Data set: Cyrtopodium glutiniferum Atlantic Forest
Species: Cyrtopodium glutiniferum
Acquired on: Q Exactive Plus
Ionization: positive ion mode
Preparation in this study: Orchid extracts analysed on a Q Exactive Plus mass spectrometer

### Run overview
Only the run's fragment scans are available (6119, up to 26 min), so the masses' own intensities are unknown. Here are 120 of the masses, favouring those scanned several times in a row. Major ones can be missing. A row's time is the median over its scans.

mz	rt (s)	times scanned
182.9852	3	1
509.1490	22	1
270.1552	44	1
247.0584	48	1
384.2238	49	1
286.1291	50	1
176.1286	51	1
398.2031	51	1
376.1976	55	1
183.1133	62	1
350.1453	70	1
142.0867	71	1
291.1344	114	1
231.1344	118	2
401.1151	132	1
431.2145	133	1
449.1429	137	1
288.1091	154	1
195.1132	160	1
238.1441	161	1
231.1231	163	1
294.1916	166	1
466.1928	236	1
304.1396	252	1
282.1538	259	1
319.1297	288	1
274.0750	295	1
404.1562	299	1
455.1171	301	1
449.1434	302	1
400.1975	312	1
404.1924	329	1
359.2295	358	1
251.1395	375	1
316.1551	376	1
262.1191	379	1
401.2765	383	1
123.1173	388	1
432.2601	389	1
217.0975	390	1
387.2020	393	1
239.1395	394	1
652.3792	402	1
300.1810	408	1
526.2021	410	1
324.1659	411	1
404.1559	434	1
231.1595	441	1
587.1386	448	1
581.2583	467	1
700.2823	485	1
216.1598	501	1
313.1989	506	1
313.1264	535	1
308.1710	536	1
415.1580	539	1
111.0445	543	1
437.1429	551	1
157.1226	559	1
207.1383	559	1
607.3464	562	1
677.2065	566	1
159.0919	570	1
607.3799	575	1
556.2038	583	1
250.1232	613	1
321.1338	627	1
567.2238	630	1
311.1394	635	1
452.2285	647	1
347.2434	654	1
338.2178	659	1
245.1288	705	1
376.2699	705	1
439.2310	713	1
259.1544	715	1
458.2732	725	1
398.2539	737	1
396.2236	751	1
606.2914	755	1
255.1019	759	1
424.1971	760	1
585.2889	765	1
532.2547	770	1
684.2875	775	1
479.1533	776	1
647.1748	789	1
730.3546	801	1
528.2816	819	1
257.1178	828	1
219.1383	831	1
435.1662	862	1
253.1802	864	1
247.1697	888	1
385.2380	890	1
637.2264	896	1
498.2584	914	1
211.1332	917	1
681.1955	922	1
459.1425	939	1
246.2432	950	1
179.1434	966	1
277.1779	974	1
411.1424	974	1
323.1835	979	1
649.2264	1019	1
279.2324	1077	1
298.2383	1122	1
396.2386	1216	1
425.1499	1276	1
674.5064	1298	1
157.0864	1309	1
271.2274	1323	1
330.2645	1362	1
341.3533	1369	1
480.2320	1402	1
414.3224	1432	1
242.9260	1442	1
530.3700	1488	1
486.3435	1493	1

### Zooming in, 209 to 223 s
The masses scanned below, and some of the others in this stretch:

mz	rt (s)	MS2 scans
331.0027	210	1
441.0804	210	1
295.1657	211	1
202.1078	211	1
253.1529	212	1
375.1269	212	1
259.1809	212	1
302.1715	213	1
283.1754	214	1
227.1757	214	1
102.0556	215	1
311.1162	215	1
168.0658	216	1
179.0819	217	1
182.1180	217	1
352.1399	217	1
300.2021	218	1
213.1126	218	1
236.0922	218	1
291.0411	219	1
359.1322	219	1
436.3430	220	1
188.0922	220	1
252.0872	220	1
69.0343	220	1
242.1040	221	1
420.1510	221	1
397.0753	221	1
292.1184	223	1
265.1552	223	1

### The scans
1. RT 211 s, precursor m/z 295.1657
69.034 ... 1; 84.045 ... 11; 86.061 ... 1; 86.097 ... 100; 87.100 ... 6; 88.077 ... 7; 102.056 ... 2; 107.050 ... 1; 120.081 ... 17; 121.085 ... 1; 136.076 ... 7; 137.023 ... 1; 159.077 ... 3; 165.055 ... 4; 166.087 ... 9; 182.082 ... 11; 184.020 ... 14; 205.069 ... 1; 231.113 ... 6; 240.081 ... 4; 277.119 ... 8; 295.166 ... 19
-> [M+H]+ of C15H22N2O4; a weak lead is H-Leu-Tyr-OH, CC(C)CC(N)C(=O)NC(Cc1ccc(O)cc1)C(=O)O or something close to it. Likely class: Carboxylic acids and derivatives.
Annotated peaks:
- 84.045 C4H6NO+
- 86.097 C5H12N+
- 88.077 C4H10NO+
- 120.081 C8H10N+
- 136.076 C8H10NO+
- 165.055 C9H9O3+
- 166.087 C9H12NO2+
- 182.082 C9H12NO3+
- 231.113 C13H15N2O2+
- 295.166 precursor

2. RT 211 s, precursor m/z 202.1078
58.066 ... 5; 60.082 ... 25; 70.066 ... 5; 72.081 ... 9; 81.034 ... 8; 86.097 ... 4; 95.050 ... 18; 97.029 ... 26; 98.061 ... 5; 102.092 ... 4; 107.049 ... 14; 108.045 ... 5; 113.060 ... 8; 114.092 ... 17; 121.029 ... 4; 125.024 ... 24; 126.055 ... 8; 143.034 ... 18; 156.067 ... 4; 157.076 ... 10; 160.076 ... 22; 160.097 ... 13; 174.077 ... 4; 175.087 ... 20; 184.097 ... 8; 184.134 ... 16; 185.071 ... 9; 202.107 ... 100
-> The ion is C9H16NO4+.
Annotated peaks:
- 58.066 C3H8N+
- 60.082 C3H10N+
- 70.066 C4H8N+
- 72.081 C4H10N+
- 81.034 C5H5O+
- 86.097 C5H12N+
- 95.050 C6H7O+
- 97.029 C5H5O2+
- 98.061 C5H8NO+
- 102.092 C5H12NO+
- 107.049 C7H7O+
- 108.045 C6H6NO+
- 113.060 C6H9O2+
- 114.092 C6H12NO+
- 121.029 C7H5O2+
- 125.024 C6H5O3+
- 126.055 C6H8NO2+
- 143.034 C6H7O4+
- 160.097 C7H14NO3+
- 174.077 C7H12NO4+
- 184.097 C9H14NO3+
- 202.107 precursor

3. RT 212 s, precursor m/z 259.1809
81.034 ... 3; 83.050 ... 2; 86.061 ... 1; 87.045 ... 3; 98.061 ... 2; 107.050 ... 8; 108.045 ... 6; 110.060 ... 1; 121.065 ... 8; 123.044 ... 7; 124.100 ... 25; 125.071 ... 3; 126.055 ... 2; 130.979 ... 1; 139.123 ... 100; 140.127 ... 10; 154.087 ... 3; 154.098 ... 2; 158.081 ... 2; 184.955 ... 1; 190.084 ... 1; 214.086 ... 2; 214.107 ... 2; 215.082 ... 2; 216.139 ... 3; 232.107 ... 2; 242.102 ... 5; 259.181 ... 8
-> Ion formula probably C16H23N2O+.
Annotated peaks:
- 107.050 C7H7O+
- 108.045 C6H6NO+
- 121.065 C8H9O+
- 139.123 C8H15N2+
- 259.181 precursor

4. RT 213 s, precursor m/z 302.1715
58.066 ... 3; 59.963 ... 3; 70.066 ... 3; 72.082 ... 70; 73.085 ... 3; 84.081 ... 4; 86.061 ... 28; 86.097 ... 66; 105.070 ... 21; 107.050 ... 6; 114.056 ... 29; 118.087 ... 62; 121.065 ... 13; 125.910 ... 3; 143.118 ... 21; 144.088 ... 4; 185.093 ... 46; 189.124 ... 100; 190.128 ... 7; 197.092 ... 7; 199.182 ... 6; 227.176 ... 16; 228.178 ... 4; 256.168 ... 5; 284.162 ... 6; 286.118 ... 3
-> C13H24N3O5+; most likely C13H23N3O5 as [M+H]+. No structure assigned.
Possible structures for C13H23N3O5 [M+H]+ (probability):
- CC(=O)NC(C)C(=O)NC(C)C(=O)NC(C(=O)O)C(C)C (in silico), p=21%
- not listed, p=79%
Annotated peaks:
- 72.082 C4H10N+
- 86.061 C4H8NO+
- 86.097 C5H12N+
- 105.070 C8H9+
- 107.050 C7H7O+
- 114.056 C5H8NO2+
- 118.087 C5H12NO2+
- 121.065 C8H9O+
- 143.118 C7H15N2O+
- 185.093 C8H13N2O3+
- 189.124 C8H17N2O3+
- 199.182 C11H23N2O+
- 227.176 C12H23N2O2+
- 256.168 C12H22N3O3+
- 284.162 C13H22N3O4+

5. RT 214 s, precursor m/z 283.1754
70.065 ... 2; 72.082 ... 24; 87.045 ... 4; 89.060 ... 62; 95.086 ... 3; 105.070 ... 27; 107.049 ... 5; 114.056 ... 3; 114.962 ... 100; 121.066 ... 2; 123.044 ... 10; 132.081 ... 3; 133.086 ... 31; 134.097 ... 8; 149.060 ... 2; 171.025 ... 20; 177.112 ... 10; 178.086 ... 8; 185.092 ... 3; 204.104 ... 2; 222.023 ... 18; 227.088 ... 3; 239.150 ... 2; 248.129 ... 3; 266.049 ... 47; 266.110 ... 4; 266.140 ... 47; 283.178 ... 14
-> The ion is C12H27O7+. Much of the strong signal is not assigned to this ion.

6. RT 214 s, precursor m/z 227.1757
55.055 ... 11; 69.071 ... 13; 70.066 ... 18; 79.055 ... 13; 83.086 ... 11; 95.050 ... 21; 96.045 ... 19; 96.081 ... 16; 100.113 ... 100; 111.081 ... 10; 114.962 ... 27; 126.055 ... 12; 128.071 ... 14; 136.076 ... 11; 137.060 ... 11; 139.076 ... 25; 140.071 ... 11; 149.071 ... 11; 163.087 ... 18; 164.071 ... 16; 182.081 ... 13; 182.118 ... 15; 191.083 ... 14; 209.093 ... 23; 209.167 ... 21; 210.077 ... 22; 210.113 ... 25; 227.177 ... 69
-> Ion formula probably C12H23N2O2+.
Annotated peaks:
- 55.055 C4H7+
- 69.071 C5H9+
- 70.066 C4H8N+
- 79.055 C6H7+
- 83.086 C6H11+
- 95.050 C6H7O+
- 96.045 C5H6NO+
- 96.081 C6H10N+
- 100.113 C6H14N+
- 111.081 C7H11O+
- 126.055 C6H8NO2+
- 128.071 C6H10NO2+
- 139.076 C8H11O2+
- 140.071 C7H10NO2+
- 182.118 C10H16NO2+
- 227.177 precursor

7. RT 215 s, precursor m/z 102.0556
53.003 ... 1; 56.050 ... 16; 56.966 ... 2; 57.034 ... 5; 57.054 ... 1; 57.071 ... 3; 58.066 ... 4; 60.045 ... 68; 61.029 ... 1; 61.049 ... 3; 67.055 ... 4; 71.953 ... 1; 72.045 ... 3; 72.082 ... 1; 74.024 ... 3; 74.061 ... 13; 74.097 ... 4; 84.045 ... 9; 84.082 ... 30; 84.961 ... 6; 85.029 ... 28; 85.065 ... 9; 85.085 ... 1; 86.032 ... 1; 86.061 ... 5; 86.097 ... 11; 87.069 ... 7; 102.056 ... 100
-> The ion is C4H8NO2+.
Annotated peaks:
- 56.050 C3H6N+
- 57.034 C3H5O+
- 58.066 C3H8N+
- 60.045 C2H6NO+
- 74.024 C2H4NO2+
- 74.061 C3H8NO+
- 84.045 C4H6NO+
- 85.029 C4H5O2+
- 102.056 precursor

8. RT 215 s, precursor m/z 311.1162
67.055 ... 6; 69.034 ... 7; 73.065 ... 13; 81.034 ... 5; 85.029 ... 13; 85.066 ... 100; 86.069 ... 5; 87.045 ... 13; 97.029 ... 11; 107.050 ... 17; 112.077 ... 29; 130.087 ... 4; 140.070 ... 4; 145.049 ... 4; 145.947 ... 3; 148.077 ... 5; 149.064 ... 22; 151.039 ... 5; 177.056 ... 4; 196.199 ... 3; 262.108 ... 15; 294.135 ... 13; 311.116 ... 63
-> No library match. Formula: undetermined. Neutral losses: C6H10O5 to 149.064. Small ions: 112.077 C6H10NO+, 107.050 C7H7O+, 97.029 C5H5O2+, 87.045 C4H7O2+, 85.066 C5H9O+, 85.029 C4H5O2+, 73.065 C4H9O+, 69.034 C4H5O+, 67.055 C5H7+.

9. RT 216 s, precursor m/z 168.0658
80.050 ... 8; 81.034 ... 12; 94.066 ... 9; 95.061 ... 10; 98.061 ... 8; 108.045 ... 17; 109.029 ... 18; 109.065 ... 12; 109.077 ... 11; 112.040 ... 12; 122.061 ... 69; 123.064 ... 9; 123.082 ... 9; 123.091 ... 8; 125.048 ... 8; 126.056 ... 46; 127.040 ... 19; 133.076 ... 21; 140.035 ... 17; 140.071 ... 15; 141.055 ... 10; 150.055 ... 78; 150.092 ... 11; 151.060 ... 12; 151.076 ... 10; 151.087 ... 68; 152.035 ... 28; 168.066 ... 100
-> C8H10NO3+; most likely C8H9NO3 as [M+H]+. No structure assigned.
Possible structures for C8H9NO3 [M+H]+ (probability):
- 3-Hydroxyacetaminophen, CC(=O)Nc1ccc(O)c(O)c1, p=11%
- not listed, p=89%
Annotated peaks:
- 80.050 C5H6N+
- 81.034 C5H5O+
- 94.066 C6H8N+
- 98.061 C5H8NO+
- 108.045 C6H6NO+
- 109.029 C6H5O2+
- 109.065 C7H9O+
- 112.040 C5H6NO2+
- 122.061 C7H8NO+
- 125.048 C6H7NO2+•
- 126.056 C6H8NO2+
- 127.040 C6H7O3+
- 140.035 C6H6NO3+
- 140.071 C7H10NO2+
- 141.055 C7H9O3+
- 150.055 C8H8NO2+
- 152.035 C7H6NO3+
- 168.066 precursor

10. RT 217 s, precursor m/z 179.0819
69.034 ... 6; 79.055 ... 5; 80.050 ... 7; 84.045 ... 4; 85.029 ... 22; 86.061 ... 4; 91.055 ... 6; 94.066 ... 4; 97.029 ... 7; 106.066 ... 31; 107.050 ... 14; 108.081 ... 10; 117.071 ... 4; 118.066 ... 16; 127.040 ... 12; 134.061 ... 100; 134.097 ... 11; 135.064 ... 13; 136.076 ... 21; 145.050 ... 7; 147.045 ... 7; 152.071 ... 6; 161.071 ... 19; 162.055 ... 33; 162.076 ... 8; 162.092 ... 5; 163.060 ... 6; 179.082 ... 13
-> The ion is C9H11N2O2+.
Annotated peaks:
- 69.034 C4H5O+
- 79.055 C6H7+
- 80.050 C5H6N+
- 85.029 C4H5O2+
- 91.055 C7H7+
- 97.029 C5H5O2+
- 106.066 C7H8N+
- 107.050 C7H7O+
- 108.081 C7H10N+
- 118.066 C8H8N+
- 134.061 C8H8NO+
- 136.076 C8H10NO+
- 152.071 C8H10NO2+
- 161.071 C9H9N2O+
- 162.055 C9H8NO2+
- 179.082 precursor

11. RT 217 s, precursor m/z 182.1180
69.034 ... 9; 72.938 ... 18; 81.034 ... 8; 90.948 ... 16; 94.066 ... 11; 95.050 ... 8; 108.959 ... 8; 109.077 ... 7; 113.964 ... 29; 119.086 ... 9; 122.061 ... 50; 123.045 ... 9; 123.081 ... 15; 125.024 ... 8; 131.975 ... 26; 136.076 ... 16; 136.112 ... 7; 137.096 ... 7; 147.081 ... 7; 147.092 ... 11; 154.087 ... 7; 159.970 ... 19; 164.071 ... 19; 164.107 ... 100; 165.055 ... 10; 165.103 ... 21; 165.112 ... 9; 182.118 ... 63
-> C10H16NO2+; most likely C10H15NO2 as [M+H]+. No structure assigned.
Annotated peaks:
- 69.034 C4H5O+
- 81.034 C5H5O+
- 94.066 C6H8N+
- 95.050 C6H7O+
- 119.086 C9H11+
- 122.061 C7H8NO+
- 123.045 C7H7O2+
- 123.081 C8H11O+
- 136.076 C8H10NO+
- 136.112 C9H14N+
- 137.096 C9H13O+
- 147.081 C10H11O+
- 154.087 C8H12NO2+
- 164.107 C10H14NO+
- 182.118 precursor

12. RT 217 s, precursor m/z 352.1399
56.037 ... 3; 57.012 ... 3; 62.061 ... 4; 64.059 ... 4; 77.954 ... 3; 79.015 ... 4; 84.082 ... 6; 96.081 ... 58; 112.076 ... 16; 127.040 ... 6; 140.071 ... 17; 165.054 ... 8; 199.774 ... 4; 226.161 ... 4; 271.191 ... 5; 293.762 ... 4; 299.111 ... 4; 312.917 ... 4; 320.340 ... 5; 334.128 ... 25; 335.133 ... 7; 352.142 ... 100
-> Ion formula probably C17H22NO7+.
Annotated peaks:
- 62.061 C2H8NO+
- 84.082 C5H10N+
- 96.081 C6H10N+
- 112.076 C6H10NO+
- 127.040 C6H7O3+
- 140.071 C7H10NO2+
- 352.142 precursor

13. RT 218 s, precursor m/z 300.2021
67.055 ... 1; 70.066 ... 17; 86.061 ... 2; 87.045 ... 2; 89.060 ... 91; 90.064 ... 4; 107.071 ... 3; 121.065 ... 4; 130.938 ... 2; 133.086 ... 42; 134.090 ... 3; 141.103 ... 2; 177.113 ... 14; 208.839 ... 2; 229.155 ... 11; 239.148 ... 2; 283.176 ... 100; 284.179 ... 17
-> [M+NH4]+ of C12H26O7; best candidate, uncertain: Hexaethylene glycol, OCCOCCOCCOCCOCCOCCO. Likely class: Organooxygen compounds.
Possible structures for C12H26O7 [M+NH4]+ (probability):
- Hexaethylene glycol, OCCOCCOCCOCCOCCOCCO, p=69%
- not listed, p=31%
Annotated peaks:
- 89.060 C4H9O2+
- 133.086 C6H13O3+
- 283.176 C12H27O7+

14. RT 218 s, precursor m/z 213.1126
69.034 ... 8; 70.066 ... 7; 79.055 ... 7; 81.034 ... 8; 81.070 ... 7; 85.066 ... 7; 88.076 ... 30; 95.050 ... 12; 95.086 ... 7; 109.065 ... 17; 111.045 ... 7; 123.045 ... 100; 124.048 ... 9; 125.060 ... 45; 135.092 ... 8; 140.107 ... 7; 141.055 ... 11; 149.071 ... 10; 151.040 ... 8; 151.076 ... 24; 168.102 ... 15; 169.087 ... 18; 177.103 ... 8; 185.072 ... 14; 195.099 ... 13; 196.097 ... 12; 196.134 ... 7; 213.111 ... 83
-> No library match. Formula: undetermined. Small ions: 169.087 C9H13O3+, 141.055 C7H9O3+, 140.107 C8H14NO+, 135.092 C8H11N2+, 125.060 C7H9O2+, 123.045 C7H7O2+, 111.045 C6H7O2+, 109.065 C7H9O+, 95.086 C7H11+, 95.050 C6H7O+, 88.076 C4H10NO+, 85.066 C5H9O+, 81.070 C6H9+, 81.034 C5H5O+, 79.055 C6H7+, 70.066 C4H8N+, 69.034 C4H5O+.

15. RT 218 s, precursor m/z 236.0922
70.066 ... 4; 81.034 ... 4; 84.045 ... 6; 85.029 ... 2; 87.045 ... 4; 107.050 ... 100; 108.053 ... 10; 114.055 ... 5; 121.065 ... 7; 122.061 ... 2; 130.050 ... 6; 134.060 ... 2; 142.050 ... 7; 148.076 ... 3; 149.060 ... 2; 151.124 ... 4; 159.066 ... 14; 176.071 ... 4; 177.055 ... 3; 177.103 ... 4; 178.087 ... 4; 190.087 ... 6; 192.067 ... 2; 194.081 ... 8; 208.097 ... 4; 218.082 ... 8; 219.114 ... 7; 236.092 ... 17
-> The ion is C12H14NO4+.
Annotated peaks:
- 84.045 C4H6NO+
- 107.050 C7H7O+
- 114.055 C5H8NO2+
- 121.065 C8H9O+
- 130.050 C5H8NO3+
- 142.050 C6H8NO3+
- 159.066 C7H11O4+
- 176.071 C10H10NO2+
- 190.087 C11H12NO2+
- 218.082 C12H12NO3+
- 236.092 precursor

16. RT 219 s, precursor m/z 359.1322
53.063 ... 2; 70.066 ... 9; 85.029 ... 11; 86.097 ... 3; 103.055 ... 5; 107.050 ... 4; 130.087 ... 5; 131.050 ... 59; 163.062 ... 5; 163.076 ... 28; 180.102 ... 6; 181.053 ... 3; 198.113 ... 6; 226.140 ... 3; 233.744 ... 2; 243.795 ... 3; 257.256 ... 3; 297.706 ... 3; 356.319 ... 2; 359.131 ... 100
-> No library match. Formula: undetermined. Small ions: 130.087 C6H12NO2+, 107.050 C7H7O+, 103.055 C8H7+, 85.029 C4H5O2+, 70.066 C4H8N+.

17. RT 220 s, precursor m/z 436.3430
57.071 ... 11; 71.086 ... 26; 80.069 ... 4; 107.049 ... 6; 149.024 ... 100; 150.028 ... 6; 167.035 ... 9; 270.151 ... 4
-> C26H46NO4+; most likely C26H42O4 as [M+NH4]+. No structure assigned. Likely class: Benzene and substituted derivatives.
Possible structures for C26H42O4 [M+NH4]+ (probability):
- Dinonyl phthalate, CCCCCCCCCOC(=O)c1ccccc1C(=O)OCCCCCCCCC, p=11%
- Octyl decyl phthalate, CCCCCCCCCCOC(=O)c1ccccc1C(=O)OCCCCCCCC, p=5%
- 1-O-heptyl 2-O-undecyl benzene-1,2-dicarboxylate, CCCCCCCCCCCOC(=O)c1ccccc1C(=O)OCCCCCCC, p=4%
- bis(2-ethylheptyl) benzene-1,2-dicarboxylate, CCCCCC(CC)COC(=O)c1ccccc1C(=O)OCC(CC)CCCCC, p=3%
- not listed, p=77%
Annotated peaks:
- 57.071 C4H9+
- 71.086 C5H11+
- 107.049 C7H7O+
- 149.024 C8H5O3+
- 167.035 C8H7O4+

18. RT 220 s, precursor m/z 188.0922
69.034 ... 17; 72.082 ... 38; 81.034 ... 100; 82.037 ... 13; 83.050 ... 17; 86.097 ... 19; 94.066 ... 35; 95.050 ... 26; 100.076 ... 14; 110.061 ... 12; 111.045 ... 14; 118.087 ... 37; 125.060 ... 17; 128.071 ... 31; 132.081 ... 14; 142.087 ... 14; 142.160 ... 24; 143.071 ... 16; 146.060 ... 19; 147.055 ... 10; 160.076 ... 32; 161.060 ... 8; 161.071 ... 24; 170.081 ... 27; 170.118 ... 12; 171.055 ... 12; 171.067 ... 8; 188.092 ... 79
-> The ion is C8H14NO4+.
Annotated peaks:
- 69.034 C4H5O+
- 72.082 C4H10N+
- 81.034 C5H5O+
- 83.050 C5H7O+
- 86.097 C5H12N+
- 94.066 C6H8N+
- 95.050 C6H7O+
- 100.076 C5H10NO+
- 110.061 C6H8NO+
- 111.045 C6H7O2+
- 118.087 C5H12NO2+
- 125.060 C7H9O2+
- 128.071 C6H10NO2+
- 142.087 C7H12NO2+
- 143.071 C7H11O3+
- 170.081 C8H12NO3+
- 171.067 C8H11O4+
- 188.092 precursor

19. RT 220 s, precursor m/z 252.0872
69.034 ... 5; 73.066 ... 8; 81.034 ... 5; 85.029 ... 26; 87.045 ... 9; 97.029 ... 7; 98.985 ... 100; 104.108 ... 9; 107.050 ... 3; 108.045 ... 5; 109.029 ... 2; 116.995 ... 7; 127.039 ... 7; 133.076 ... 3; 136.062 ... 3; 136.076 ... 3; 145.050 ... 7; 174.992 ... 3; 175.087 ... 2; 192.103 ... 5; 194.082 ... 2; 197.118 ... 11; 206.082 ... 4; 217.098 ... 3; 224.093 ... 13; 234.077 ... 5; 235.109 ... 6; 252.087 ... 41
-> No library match. Formula: undetermined. Neutral losses: CO to 224.093. Small ions: 127.039 C6H7O3+, 97.029 C5H5O2+, 87.045 C4H7O2+, 85.029 C4H5O2+, 73.066 C4H9O+.

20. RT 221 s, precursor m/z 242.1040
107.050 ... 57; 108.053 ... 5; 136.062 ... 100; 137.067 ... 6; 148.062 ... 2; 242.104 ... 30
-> C12H12N5O+; most likely C12H11N5O as [M+H]+. No structure assigned. Likely class: Imidazopyrimidines.
Annotated peaks:
- 107.050 C7H7O+
- 136.062 C5H6N5+
- 242.104 precursor

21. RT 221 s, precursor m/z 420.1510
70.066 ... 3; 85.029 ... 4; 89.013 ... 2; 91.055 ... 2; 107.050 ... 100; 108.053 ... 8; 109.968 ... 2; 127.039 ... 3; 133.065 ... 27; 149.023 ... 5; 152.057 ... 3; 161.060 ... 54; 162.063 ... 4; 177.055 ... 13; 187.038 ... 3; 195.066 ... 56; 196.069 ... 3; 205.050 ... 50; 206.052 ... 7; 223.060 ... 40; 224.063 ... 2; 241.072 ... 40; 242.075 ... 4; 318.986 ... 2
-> C17H26NO11+; most likely C17H22O11 as [M+NH4]+. No structure assigned.
Annotated peaks:
- 85.029 C4H5O2+
- 107.050 C7H7O+
- 133.065 C9H9O+
- 149.023 C8H5O3+
- 161.060 C10H9O2+
- 177.055 C10H9O3+
- 195.066 C10H11O4+
- 205.050 C11H9O4+
- 223.060 C11H11O5+
- 241.072 C11H13O6+

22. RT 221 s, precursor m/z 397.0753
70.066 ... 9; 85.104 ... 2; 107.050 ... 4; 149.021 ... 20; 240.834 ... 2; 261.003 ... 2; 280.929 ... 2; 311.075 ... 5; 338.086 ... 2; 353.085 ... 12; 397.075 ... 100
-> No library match. Formula: undetermined. Neutral losses: C3H2O3 to 311.075. Small ions: 70.066 C4H8N+.

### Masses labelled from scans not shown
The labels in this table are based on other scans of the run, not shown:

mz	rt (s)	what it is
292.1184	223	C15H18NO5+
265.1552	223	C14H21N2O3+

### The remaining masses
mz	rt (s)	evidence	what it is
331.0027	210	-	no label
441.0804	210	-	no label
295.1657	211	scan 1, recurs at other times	tentatively H-Leu-Tyr-OH or an isomer, C15H22N2O4 [M+H]+ (perhaps background, or a peak's tail)
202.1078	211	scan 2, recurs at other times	C9H16NO4+ (perhaps background, or a peak's tail)
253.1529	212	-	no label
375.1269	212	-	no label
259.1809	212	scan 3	tentatively C16H23N2O+
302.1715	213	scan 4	probably C13H23N3O5 [M+H]+
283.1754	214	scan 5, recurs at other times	probably C12H27O7+ (the spectrum may be mixed) (perhaps background, or a peak's tail)
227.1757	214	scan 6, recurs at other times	tentatively C12H23N2O2+ (perhaps background, or a peak's tail)
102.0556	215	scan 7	C4H8NO2+
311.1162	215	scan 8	no label
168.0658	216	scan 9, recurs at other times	probably C8H9NO3 [M+H]+ (perhaps background, or a peak's tail)
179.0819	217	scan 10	C9H11N2O2+
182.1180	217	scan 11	probably C10H15NO2 [M+H]+
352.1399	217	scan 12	tentatively C17H22NO7+
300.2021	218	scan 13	tentatively Hexaethylene glycol, C12H26O7 [M+NH4]+, usually a lab contaminant
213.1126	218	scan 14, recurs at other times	no label (perhaps background, or a peak's tail)
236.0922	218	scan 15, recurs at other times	C12H14NO4+ (perhaps background, or a peak's tail)
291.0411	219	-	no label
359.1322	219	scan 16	no label
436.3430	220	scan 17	probably C26H42O4 [M+NH4]+
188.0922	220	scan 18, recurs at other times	C8H14NO4+ (perhaps background, or a peak's tail)
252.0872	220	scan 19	no label
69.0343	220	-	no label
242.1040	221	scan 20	probably C12H11N5O [M+H]+
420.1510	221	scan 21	probably C17H22O11 [M+NH4]+
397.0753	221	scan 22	no label